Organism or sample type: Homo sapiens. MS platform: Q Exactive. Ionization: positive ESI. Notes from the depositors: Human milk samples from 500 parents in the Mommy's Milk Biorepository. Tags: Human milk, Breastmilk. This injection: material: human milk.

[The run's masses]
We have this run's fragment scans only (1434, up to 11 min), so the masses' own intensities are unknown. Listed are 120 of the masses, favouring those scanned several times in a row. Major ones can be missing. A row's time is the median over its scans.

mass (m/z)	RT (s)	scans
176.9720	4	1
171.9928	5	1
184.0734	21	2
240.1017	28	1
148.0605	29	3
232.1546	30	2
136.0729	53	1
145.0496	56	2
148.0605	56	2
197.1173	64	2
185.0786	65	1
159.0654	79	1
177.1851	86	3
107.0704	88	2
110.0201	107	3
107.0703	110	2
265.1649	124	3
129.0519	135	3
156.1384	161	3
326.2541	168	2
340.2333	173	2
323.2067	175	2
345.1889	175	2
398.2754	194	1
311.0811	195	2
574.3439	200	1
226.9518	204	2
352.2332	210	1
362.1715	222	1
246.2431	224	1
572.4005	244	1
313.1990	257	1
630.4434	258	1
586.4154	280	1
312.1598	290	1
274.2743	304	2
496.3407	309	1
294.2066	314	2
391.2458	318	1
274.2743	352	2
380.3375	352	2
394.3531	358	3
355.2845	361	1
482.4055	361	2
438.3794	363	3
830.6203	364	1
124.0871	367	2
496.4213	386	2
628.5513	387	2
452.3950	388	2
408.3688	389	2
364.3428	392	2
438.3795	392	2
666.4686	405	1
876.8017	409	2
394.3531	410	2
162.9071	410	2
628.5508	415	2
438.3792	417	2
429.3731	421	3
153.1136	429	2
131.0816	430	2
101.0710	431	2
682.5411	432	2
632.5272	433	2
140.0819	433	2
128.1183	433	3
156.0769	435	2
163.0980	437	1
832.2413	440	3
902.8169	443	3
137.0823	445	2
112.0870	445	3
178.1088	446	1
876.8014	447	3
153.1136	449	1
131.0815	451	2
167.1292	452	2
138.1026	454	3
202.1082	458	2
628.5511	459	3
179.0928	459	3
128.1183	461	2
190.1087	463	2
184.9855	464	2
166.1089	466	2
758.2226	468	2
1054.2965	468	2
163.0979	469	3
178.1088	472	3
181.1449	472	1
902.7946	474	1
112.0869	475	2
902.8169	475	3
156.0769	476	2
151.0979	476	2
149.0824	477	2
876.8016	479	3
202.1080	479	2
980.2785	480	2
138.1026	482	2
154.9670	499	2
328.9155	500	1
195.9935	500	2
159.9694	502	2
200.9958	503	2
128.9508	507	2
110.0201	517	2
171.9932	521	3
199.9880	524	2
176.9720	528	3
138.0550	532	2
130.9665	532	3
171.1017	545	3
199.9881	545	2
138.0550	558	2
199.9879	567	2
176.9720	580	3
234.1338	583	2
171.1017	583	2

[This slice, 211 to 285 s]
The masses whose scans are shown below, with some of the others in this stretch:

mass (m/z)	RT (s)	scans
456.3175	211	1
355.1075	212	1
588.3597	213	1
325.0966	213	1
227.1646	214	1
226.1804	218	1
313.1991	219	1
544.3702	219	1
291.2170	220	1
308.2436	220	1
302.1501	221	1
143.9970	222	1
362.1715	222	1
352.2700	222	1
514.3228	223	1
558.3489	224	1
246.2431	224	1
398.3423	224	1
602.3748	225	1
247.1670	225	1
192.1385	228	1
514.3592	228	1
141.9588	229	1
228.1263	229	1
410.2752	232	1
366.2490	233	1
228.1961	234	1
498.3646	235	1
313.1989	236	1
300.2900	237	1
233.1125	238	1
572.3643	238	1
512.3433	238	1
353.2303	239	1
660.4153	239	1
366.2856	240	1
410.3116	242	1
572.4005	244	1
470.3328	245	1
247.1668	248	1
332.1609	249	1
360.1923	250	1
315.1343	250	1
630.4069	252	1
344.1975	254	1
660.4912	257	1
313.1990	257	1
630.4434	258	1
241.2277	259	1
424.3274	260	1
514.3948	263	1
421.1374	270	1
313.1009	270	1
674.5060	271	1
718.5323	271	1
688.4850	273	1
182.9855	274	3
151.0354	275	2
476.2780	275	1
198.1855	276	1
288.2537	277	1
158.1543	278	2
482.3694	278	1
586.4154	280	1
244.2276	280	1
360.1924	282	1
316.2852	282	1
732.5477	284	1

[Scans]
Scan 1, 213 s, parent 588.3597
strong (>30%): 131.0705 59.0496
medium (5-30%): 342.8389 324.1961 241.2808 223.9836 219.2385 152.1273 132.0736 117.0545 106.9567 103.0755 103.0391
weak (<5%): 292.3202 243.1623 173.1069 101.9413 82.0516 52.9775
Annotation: Ion formula probably C26H54NO13+.
Peaks:
- 59.0496 C3H7O+
- 103.0391 C4H7O3+
- 103.0755 C5H11O2+
- 117.0545 C5H9O3+
- 131.0705 C6H11O3+

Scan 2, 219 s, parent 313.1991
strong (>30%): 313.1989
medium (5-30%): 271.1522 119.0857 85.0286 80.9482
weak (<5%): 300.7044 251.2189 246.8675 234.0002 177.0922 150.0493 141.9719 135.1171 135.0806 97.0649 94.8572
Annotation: Ion C15H30NaO5+, likely [M+Na]+ of C15H30O5; structure open. This ion alone may not settle the call.
Peaks:
- 85.0286 C4H5O2+
- 97.0649 C6H9O+
- 119.0857 C9H11+
- 135.0806 C9H11O+
- 135.1171 C10H15+
- 271.1522 C12H24NaO5+ loss of C3H6
- 313.1989 C15H30NaO5+ (precursor)

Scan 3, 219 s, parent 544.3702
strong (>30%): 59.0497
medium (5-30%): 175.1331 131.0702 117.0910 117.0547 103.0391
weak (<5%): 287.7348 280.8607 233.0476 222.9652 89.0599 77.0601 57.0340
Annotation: Ion formula probably C25H54NO11+.
Peaks:
- 59.0497 C3H7O+
- 89.0599 C4H9O2+
- 103.0391 C4H7O3+
- 117.0547 C5H9O3+
- 117.0910 C6H13O2+
- 131.0702 C6H11O3+
- 175.1331 C9H19O3+

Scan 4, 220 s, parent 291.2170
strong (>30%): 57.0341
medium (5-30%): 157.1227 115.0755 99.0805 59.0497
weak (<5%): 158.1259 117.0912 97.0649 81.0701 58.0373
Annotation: Elutes with scan 2, and together they fit one molecule, C15H30O5, as [M+Na]+ there and [M+H]+ here. Tentatively C=CCOCC(C)OCC(C)OCC(C)OCC(C)O or a related isomer (C15H30O5, [M+H]+).
Chance of each structure for C15H30O5 [M+H]+:
- C=CCOCC(C)OCC(C)OCC(C)OCC(C)O, p=40%
- 2-[2-[2-(2-prop-2-enoxypropoxy)propoxy]propoxy]propan-1-ol, C=CCOC(C)COC(C)COC(C)COC(C)CO, p=18%
- something else, p=42%
Peaks:
- 57.0341 C3H5O+
- 59.0497 C3H7O+
- 81.0701 C6H9+
- 99.0805 C6H11O+ loss of C9H20O4
- 115.0755 C6H11O2+ loss of C9H20O3
- 157.1227 C9H17O2+ loss of C6H14O3

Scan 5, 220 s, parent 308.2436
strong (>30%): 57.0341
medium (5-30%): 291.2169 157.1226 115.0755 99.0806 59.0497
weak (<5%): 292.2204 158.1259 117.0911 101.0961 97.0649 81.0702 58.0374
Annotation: Comes out with scan 4, and the two masses fit one molecule, C15H30O5, as [M+H]+ there and [M+NH4]+ here. So this ion is probably C15H34NO5+.
Chance of each structure for C15H30O5 [M+NH4]+:
- C=CCOCC(C)OCC(C)OCC(C)OCC(C)O, p=44%
- 2-[2-[2-(2-prop-2-enoxypropoxy)propoxy]propoxy]propan-1-ol, C=CCOC(C)COC(C)COC(C)COC(C)CO, p=9%
- CC1COC(C)COC(C)COC(C)COC(C)CO1 (in silico), p=3%
- something else, p=44%
Peaks:
- 57.0341 C3H5O+
- 59.0497 C3H7O+
- 81.0702 C6H9+
- 99.0806 C6H11O+
- 115.0755 C6H11O2+
- 117.0911 C6H13O2+ loss of C9H21NO3
- 157.1226 C9H17O2+
- 291.2169 C15H31O5+ loss of NH3

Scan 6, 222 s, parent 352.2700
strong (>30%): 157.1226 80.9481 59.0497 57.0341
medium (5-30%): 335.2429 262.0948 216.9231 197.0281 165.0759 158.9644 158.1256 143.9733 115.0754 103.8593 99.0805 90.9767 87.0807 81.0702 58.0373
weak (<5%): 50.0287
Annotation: Ion C17H38NO6+, likely [M+NH4]+ of C17H34O6; structure open.
Peaks:
- 57.0341 C3H5O+
- 59.0497 C3H7O+
- 81.0702 C6H9+
- 87.0807 C5H11O+
- 99.0805 C6H11O+
- 115.0754 C6H11O2+
- 157.1226 C9H17O2+
- 165.0759 C6H13O5+ loss of C11H25NO
- 335.2429 C17H35O6+ loss of NH3

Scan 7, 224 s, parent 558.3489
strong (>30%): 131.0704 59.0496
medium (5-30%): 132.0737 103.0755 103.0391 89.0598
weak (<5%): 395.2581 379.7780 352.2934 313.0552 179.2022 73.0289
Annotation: Ion C25H52NO12+, likely [M+NH4]+ of C25H48O12; structure open. Class: Carboxylic acids and derivatives.
Chance of each structure for C25H48O12 [M+NH4]+:
- CCOC(=O)CCOCCOCCOCCOCCOCCOCCOCCOCC(=O)OC(C)(C)C, p=6%
- CCOC(=O)COCCOCCOCCOCCOCCOCCOCCOCCC(=O)OC(C)(C)C (in silico), p=5%
- something else, p=89%
Peaks:
- 59.0496 C3H7O+
- 89.0598 C4H9O2+
- 103.0391 C4H7O3+
- 103.0755 C5H11O2+
- 131.0704 C6H11O3+

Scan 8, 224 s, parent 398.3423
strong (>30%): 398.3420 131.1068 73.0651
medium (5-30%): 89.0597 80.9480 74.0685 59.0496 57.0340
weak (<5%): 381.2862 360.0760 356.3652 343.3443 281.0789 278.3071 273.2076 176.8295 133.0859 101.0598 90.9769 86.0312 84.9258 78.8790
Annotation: Fragments with one fitting formula: 131.1068 C7H15O2+, 89.0597 C4H9O2+, 73.0651 C4H9O+, 59.0496 C3H7O+, 57.0340 C3H5O+.

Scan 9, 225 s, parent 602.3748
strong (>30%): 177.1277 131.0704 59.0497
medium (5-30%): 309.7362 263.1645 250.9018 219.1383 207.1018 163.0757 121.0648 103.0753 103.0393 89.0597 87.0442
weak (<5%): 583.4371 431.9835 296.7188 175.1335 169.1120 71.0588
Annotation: Ion C27H56NO13+, likely [M+NH4]+ of C27H52O13; structure open. A better scan would help confirm this.
Chance of each structure for C27H52O13 [M+NH4]+:
- CC(C)(C)OC(=O)CCOCCOCCOCCOCCOCCOCCOCCOCCOCCOCC=O, p=14%
- COC(=O)CCOCCOCCOCCOCCOCCOCCOCCOCCOCCC(=O)OC(C)(C)C, p=7%
- CCOC(=O)COCCOCCOCCOCCOCCOCCOCCOCCOCCC(=O)OC(C)(C)C (in silico), p=6%
- CCOC(=O)CCOCCOCCOCCOCCOCCOCCOCCOCCOCC(=O)OC(C)(C)C, p=5%
- something else, p=68%
Peaks:
- 59.0497 C3H7O+
- 87.0442 C4H7O2+
- 89.0597 C4H9O2+
- 103.0393 C4H7O3+
- 103.0753 C5H11O2+
- 121.0648 C8H9O+
- 131.0704 C6H11O3+
- 163.0757 C10H11O2+
- 175.1335 C9H19O3+
- 177.1277 C12H17O+
- 207.1018 C12H15O3+
- 219.1383 C14H19O2+
- 263.1645 C16H23O3+

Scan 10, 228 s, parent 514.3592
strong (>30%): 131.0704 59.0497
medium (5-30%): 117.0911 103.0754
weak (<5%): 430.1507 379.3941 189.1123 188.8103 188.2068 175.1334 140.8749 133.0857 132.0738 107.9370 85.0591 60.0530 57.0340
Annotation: Ion C24H52NO10+, likely [M+NH4]+ of C24H48O10; structure open.
Chance of each structure for C24H48O10 [M+NH4]+:
- CC(O)COC(C)COC(C)COC(C)COC(C)COC(C)COC(C)COC(C)C(=O)O (in silico), p=16%
- CC(O)COC(C)COC(C)COC(C)C(=O)OC(C)COC(C)COC(C)COC(C)CO, p=8%
- CC(O)COC(C)COC(C)COC(C)COC(C)COC(C)COC(C)COCCC(=O)O, p=4%
- something else, p=72%
Peaks:
- 59.0497 C3H7O+
- 103.0754 C5H11O2+
- 117.0911 C6H13O2+
- 131.0704 C6H11O3+

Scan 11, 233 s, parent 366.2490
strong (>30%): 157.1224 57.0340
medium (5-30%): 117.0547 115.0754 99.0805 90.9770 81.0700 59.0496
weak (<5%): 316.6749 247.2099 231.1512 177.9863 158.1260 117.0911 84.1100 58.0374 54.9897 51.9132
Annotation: Ion C17H36NO7+, likely [M+NH4]+ of C17H32O7; structure open.
Peaks:
- 57.0340 C3H5O+
- 59.0496 C3H7O+
- 81.0700 C6H9+
- 99.0805 C6H11O+
- 115.0754 C6H11O2+
- 117.0547 C5H9O3+
- 117.0911 C6H13O2+
- 157.1224 C9H17O2+

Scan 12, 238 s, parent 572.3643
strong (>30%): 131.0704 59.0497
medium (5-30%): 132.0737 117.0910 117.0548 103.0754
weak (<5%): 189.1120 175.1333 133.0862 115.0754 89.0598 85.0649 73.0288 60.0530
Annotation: Ion C26H54NO12+, likely [M+NH4]+ of C26H50O12; structure open.
Peaks:
- 59.0497 C3H7O+
- 103.0754 C5H11O2+
- 117.0548 C5H9O3+
- 117.0910 C6H13O2+
- 131.0704 C6H11O3+

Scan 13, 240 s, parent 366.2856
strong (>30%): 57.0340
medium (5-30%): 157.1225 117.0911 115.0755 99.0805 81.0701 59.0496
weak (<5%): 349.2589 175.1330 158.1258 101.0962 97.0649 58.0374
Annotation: Ion C18H40NO6+, likely [M+NH4]+ of C18H36O6; structure open.
Chance of each structure for C18H36O6 [M+NH4]+:
- C=CCOCC(C)OCC(C)OCC(C)OCC(C)OCC(C)O, p=38%
- C=CCOC(C)COC(C)COC(C)COC(C)COC(C)CO, p=17%
- CC1COC(C)COC(C)COC(C)COC(C)COC(C)CO1, p=16%
- something else, p=29%
Peaks:
- 57.0340 C3H5O+
- 59.0496 C3H7O+
- 81.0701 C6H9+
- 99.0805 C6H11O+
- 115.0755 C6H11O2+
- 117.0911 C6H13O2+
- 157.1225 C9H17O2+
- 349.2589 C18H37O6+ loss of NH3

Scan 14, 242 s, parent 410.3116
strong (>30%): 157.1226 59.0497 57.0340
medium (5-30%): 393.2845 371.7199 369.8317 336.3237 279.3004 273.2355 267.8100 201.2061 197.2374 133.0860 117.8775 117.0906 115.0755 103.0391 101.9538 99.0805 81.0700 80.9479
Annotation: Ion C20H44NO7+, likely [M+NH4]+ of C20H40O7; structure open.
Chance of each structure for C20H40O7 [M+NH4]+:
- C=COC(C)COC(C)COC(C)COC(C)COC(C)COC(C)CO, p=5%
- C=COCC(C)OCC(C)OCC(C)OCC(C)OCC(C)OCC(C)O, p=4%
- C=CCOCC(C)OCC(C)OCC(C)OCC(C)OCC(C)OCCO (in silico), p=3%
- something else, p=88%
Peaks:
- 57.0340 C3H5O+
- 59.0497 C3H7O+
- 81.0700 C6H9+
- 99.0805 C6H11O+
- 103.0391 C4H7O3+
- 115.0755 C6H11O2+
- 117.0906 C6H13O2+
- 133.0860 C6H13O3+
- 157.1226 C9H17O2+
- 393.2845 C20H41O7+ loss of NH3

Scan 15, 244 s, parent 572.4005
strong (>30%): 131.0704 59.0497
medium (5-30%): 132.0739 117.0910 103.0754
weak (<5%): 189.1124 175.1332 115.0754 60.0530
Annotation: Ion C27H58NO11+, likely [M+NH4]+ of C27H54O11; structure open.
Chance of each structure for C27H54O11 [M+NH4]+:
- CC(O)COC(C)COC(C)COC(C)COC(C)COC(C)COC(C)COC(C)COC(C)C(=O)O (in silico), p=10%
- CC(O)COC(C)COC(C)COC(C)C(=O)OC(C)COC(C)COC(C)COC(C)COC(C)CO, p=8%
- CC(O)COC(C)COC(C)COC(C)COC(C)COC(C)COC(C)COC(C)COCCC(=O)O, p=7%
- something else, p=75%
Peaks:
- 59.0497 C3H7O+
- 103.0754 C5H11O2+
- 117.0910 C6H13O2+
- 131.0704 C6H11O3+

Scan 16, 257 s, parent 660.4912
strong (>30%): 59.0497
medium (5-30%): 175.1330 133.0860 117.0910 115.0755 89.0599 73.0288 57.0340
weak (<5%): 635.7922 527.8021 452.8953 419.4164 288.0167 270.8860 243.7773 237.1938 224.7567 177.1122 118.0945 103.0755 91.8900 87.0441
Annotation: Ion C32H70NO12+, likely [M+NH4]+ of C32H66O12; structure open.
Chance of each structure for C32H66O12 [M+NH4]+:
- CCOCC(O)COC(C)COC(C)COC(C)COC(C)COC(C)COC(C)COC(C)COC(C)COC(C)CO, p=9%
- CC(CO)OCC(C)OCC(C)OCC(C)OCC(C)OCC(C)OCC(C)OCC(C)OCC(C)OCC(C)OCCO (in silico), p=4%
- something else, p=87%
Peaks:
- 57.0340 C3H5O+
- 59.0497 C3H7O+
- 73.0288 C3H5O2+
- 87.0441 C4H7O2+
- 89.0599 C4H9O2+
- 115.0755 C6H11O2+
- 117.0910 C6H13O2+
- 133.0860 C6H13O3+
- 175.1330 C9H19O3+
- 177.1122 C8H17O4+

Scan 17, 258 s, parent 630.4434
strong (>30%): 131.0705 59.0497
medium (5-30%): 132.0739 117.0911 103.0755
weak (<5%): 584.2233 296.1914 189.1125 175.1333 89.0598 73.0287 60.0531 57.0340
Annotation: Ion C30H64NO12+, likely [M+NH4]+ of C30H60O12; structure open.
Chance of each structure for C30H60O12 [M+NH4]+:
- CC(O)COC(C)COC(C)COC(C)COC(C)COC(C)COC(C)COC(C)COC(C)COC(C)C(=O)O (in silico), p=11%
- CC(O)COC(C)COC(C)COC(C)COC(C)COC(C)COC(C)COC(C)COC(C)COCCC(=O)O, p=4%
- something else, p=85%
Peaks:
- 59.0497 C3H7O+
- 103.0755 C5H11O2+
- 117.0911 C6H13O2+
- 131.0705 C6H11O3+

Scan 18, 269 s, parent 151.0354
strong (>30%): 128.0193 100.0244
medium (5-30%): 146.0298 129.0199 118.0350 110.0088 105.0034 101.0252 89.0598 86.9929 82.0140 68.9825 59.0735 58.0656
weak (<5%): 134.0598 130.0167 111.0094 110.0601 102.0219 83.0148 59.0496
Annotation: Probably not a sample metabolite as such: magnesium adduct ion, MgC5H7N2O2+. A better scan would help confirm this.

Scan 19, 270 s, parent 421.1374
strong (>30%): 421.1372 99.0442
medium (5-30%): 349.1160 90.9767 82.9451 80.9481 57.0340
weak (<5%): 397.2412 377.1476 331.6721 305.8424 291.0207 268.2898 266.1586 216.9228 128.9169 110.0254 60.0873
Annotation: Fragments with one fitting formula: 99.0442 C5H7O2+, 57.0340 C3H5O+.

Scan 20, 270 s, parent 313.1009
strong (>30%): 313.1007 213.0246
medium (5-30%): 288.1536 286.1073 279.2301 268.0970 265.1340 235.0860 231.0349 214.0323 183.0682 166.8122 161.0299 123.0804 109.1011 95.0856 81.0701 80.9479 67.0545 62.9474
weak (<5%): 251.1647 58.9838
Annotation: Fragments with one fitting formula: 109.1011 C8H13+, 95.0856 C7H11+, 81.0701 C6H9+, 67.0545 C5H7+.

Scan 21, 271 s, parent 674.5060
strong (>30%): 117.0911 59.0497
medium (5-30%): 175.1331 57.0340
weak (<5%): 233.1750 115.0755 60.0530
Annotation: PPG (11), CC(O)COC(C)COC(C)COC(C)COC(C)COC(C)COC(C)COC(C)COC(C)COC(C)COC(C)CO; C33H68O12, [M+NH4]+. No standard was run.
Chance of each structure for C33H68O12 [M+NH4]+:
- PPG (11), CC(O)COC(C)COC(C)COC(C)COC(C)COC(C)COC(C)COC(C)COC(C)COC(C)COC(C)CO, p=94%
- something else, p=6%
Peaks:
- 57.0340 C3H5O+
- 59.0497 C3H7O+
- 115.0755 C6H11O2+
- 117.0911 C6H13O2+
- 175.1331 C9H19O3+

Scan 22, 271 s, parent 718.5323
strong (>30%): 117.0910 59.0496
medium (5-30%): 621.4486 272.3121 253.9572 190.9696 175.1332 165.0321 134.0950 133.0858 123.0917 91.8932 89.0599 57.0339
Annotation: Ion C35H76NO13+, likely [M+NH4]+ of C35H72O13; structure open.
Chance of each structure for C35H72O13 [M+NH4]+:
- CC(O)COC(C)COC(C)COC(C)COC(C)COC(C)COC(C)COC(C)COC(C)COC(C)COC(C)COCCO (in silico), p=11%
- CC(CO)OCC(C)OCC(C)OCC(C)OCC(C)OCC(C)OCC(C)OCC(C)OCC(C)OCC(C)OCC(C)OCCO (in silico), p=9%
- something else, p=80%
Peaks:
- 57.0339 C3H5O+
- 59.0496 C3H7O+
- 89.0599 C4H9O2+
- 117.0910 C6H13O2+
- 133.0858 C6H13O3+
- 175.1332 C9H19O3+

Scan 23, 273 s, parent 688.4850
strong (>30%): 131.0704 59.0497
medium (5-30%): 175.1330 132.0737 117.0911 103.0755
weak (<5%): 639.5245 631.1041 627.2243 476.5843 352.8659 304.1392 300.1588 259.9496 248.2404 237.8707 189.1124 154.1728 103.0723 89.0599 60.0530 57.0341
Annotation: Ion C33H70NO13+, likely [M+NH4]+ of C33H66O13; structure open.
Chance of each structure for C33H66O13 [M+NH4]+:
- CC(O)COC(C)COC(C)COC(C)COC(C)COC(C)COC(C)COC(C)COC(C)COC(C)COC(C)C(=O)O (in silico), p=10%
- CC(O)COC(C)COC(C)COC(C)COC(C)COC(C)COC(C)COC(C)COC(C)COC(C)COCCC(=O)O, p=8%
- something else, p=82%
Peaks:
- 59.0497 C3H7O+
- 89.0599 C4H9O2+
- 103.0755 C5H11O2+
- 117.0911 C6H13O2+
- 131.0704 C6H11O3+
- 175.1330 C9H19O3+

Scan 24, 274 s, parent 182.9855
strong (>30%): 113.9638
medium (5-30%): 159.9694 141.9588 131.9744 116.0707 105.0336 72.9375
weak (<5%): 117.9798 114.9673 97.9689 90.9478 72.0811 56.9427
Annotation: Reads as inorganic or metal-containing ion.

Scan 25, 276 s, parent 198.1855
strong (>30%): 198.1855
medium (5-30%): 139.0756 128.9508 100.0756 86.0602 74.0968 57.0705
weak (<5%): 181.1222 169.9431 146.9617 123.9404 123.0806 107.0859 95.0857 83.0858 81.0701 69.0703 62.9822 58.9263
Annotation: Ion C12H24NO+, likely [M+H]+ of C12H23NO; structure open.
Chance of each structure for C12H23NO [M+H]+:
- Azacyclotridecan-2-one, O=C1CCCCCCCCCCCN1, p=13%
- N-butyloct-7-enamide, C=CCCCCCC(=O)NCCCC, p=3%
- something else, p=84%
Peaks:
- 57.0705 C4H9+ loss of C8H15NO
- 69.0703 C5H9+ loss of C7H15NO
- 74.0968 C4H12N+ loss of C8H12O
- 81.0701 C6H9+ loss of C6H15NO
- 83.0858 C6H11+ loss of C6H13NO
- 86.0602 C4H8NO+ loss of C8H16
- 95.0857 C7H11+ loss of C5H13NO
- 100.0756 C5H10NO+ loss of C7H14
- 107.0859 C8H11+
- 198.1855 C12H24NO+ (precursor)

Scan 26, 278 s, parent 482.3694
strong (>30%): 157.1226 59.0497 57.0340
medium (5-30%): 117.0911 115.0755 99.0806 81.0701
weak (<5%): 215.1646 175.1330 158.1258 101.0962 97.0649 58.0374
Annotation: Ion C24H52NO8+, likely [M+NH4]+ of C24H48O8; structure open. Class: Organooxygen compounds.
Chance of each structure for C24H48O8 [M+NH4]+:
- C=CCOCC(C)OCC(C)OCC(C)OCC(C)OCC(C)OCC(C)OCC(C)O (in silico), p=22%
- something else, p=78%
Peaks:
- 57.0340 C3H5O+
- 59.0497 C3H7O+
- 81.0701 C6H9+
- 97.0649 C6H9O+
- 99.0806 C6H11O+
- 101.0962 C6H13O+
- 115.0755 C6H11O2+
- 117.0911 C6H13O2+
- 157.1226 C9H17O2+

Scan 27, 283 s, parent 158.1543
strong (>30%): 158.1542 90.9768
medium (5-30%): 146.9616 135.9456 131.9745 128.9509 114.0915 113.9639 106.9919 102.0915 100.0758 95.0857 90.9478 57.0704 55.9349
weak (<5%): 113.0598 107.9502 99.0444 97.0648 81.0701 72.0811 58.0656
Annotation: Composition C9H20NO+; not identified further. A better scan would help confirm this.

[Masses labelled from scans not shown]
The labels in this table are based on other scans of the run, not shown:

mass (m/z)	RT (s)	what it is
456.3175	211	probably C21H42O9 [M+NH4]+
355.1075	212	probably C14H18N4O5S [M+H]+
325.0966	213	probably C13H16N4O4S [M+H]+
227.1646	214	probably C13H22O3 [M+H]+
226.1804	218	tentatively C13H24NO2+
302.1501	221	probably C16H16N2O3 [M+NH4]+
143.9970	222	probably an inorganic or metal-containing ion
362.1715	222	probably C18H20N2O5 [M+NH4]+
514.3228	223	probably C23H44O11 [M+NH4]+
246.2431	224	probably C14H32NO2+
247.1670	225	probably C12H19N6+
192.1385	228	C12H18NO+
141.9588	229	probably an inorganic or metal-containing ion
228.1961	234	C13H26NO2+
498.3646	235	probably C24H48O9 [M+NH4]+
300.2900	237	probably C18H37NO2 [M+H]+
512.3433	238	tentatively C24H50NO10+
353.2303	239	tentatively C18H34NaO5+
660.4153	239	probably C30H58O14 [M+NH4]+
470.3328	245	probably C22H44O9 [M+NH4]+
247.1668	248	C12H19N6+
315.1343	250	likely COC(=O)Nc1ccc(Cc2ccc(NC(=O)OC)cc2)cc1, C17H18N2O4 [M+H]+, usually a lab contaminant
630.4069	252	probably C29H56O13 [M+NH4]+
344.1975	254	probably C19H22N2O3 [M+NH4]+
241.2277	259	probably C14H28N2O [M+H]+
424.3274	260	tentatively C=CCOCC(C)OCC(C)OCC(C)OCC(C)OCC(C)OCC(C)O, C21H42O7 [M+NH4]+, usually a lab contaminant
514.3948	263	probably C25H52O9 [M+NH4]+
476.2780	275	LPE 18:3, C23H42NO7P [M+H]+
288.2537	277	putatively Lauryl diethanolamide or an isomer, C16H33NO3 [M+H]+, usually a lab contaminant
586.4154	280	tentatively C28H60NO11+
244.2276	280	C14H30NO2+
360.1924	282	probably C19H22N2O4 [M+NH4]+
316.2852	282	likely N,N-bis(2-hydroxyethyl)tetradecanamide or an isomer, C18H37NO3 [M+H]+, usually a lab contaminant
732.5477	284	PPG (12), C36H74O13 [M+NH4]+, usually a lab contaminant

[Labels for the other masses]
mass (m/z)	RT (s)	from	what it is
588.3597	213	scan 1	tentatively C26H54NO13+
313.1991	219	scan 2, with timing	probably [M+Na]+ of the molecule that gives 291.2170 (tentatively C=CCOCC(C)OCC(C)OCC(C)OCC(C)O or an isomer), usually a lab contaminant
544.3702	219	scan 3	tentatively C25H54NO11+
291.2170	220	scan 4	tentatively C=CCOCC(C)OCC(C)OCC(C)OCC(C)O or an isomer, C15H30O5 [M+H]+, usually a lab contaminant
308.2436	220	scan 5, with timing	probably [M+NH4]+ of the molecule that gives 291.2170 (tentatively C=CCOCC(C)OCC(C)OCC(C)OCC(C)O or an isomer), usually a lab contaminant
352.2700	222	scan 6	probably C17H34O6 [M+NH4]+
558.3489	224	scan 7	probably C25H48O12 [M+NH4]+
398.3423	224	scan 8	not assigned
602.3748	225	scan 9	probably C27H52O13 [M+NH4]+
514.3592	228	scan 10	probably C24H48O10 [M+NH4]+
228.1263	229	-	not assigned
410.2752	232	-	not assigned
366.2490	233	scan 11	probably C17H32O7 [M+NH4]+
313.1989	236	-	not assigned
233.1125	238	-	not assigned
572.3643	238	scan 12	probably C26H50O12 [M+NH4]+
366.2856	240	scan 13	probably C18H36O6 [M+NH4]+
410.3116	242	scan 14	probably C20H40O7 [M+NH4]+
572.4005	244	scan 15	probably C27H54O11 [M+NH4]+
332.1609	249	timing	probably [M+NH4]+ of the molecule that gives 315.1343 (likely COC(=O)Nc1ccc(Cc2ccc(NC(=O)OC)cc2)cc1), usually a lab contaminant
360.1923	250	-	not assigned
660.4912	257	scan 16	probably C32H66O12 [M+NH4]+
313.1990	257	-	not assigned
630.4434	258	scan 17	probably C30H60O12 [M+NH4]+
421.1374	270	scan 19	not assigned
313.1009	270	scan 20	not assigned
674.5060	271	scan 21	PPG (11), C33H68O12 [M+NH4]+, usually a lab contaminant
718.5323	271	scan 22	probably C35H72O13 [M+NH4]+
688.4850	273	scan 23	probably C33H66O13 [M+NH4]+
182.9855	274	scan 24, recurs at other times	probably an inorganic or metal-containing ion (perhaps background, or a peak's tail)
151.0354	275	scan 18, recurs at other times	probably a magnesium adduct ion (perhaps background, or a peak's tail)
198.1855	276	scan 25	probably C12H23NO [M+H]+
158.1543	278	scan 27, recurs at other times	probably C9H20NO+ (perhaps background, or a peak's tail)
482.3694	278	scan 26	probably C24H48O8 [M+NH4]+

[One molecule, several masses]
- At 220 s, 3 masses probably come from one molecule, tentatively C=CCOCC(C)OCC(C)OCC(C)OCC(C)O or an isomer (C15H30O5), usually a lab contaminant: 291.2170 [M+H]+, 313.1991 [M+Na]+ and 308.2436 [M+NH4]+.
- At 250 s, 2 masses probably come from one molecule, likely COC(=O)Nc1ccc(Cc2ccc(NC(=O)OC)cc2)cc1 (C17H18N2O4), usually a lab contaminant: 315.1343 [M+H]+ and 332.1609 [M+NH4]+.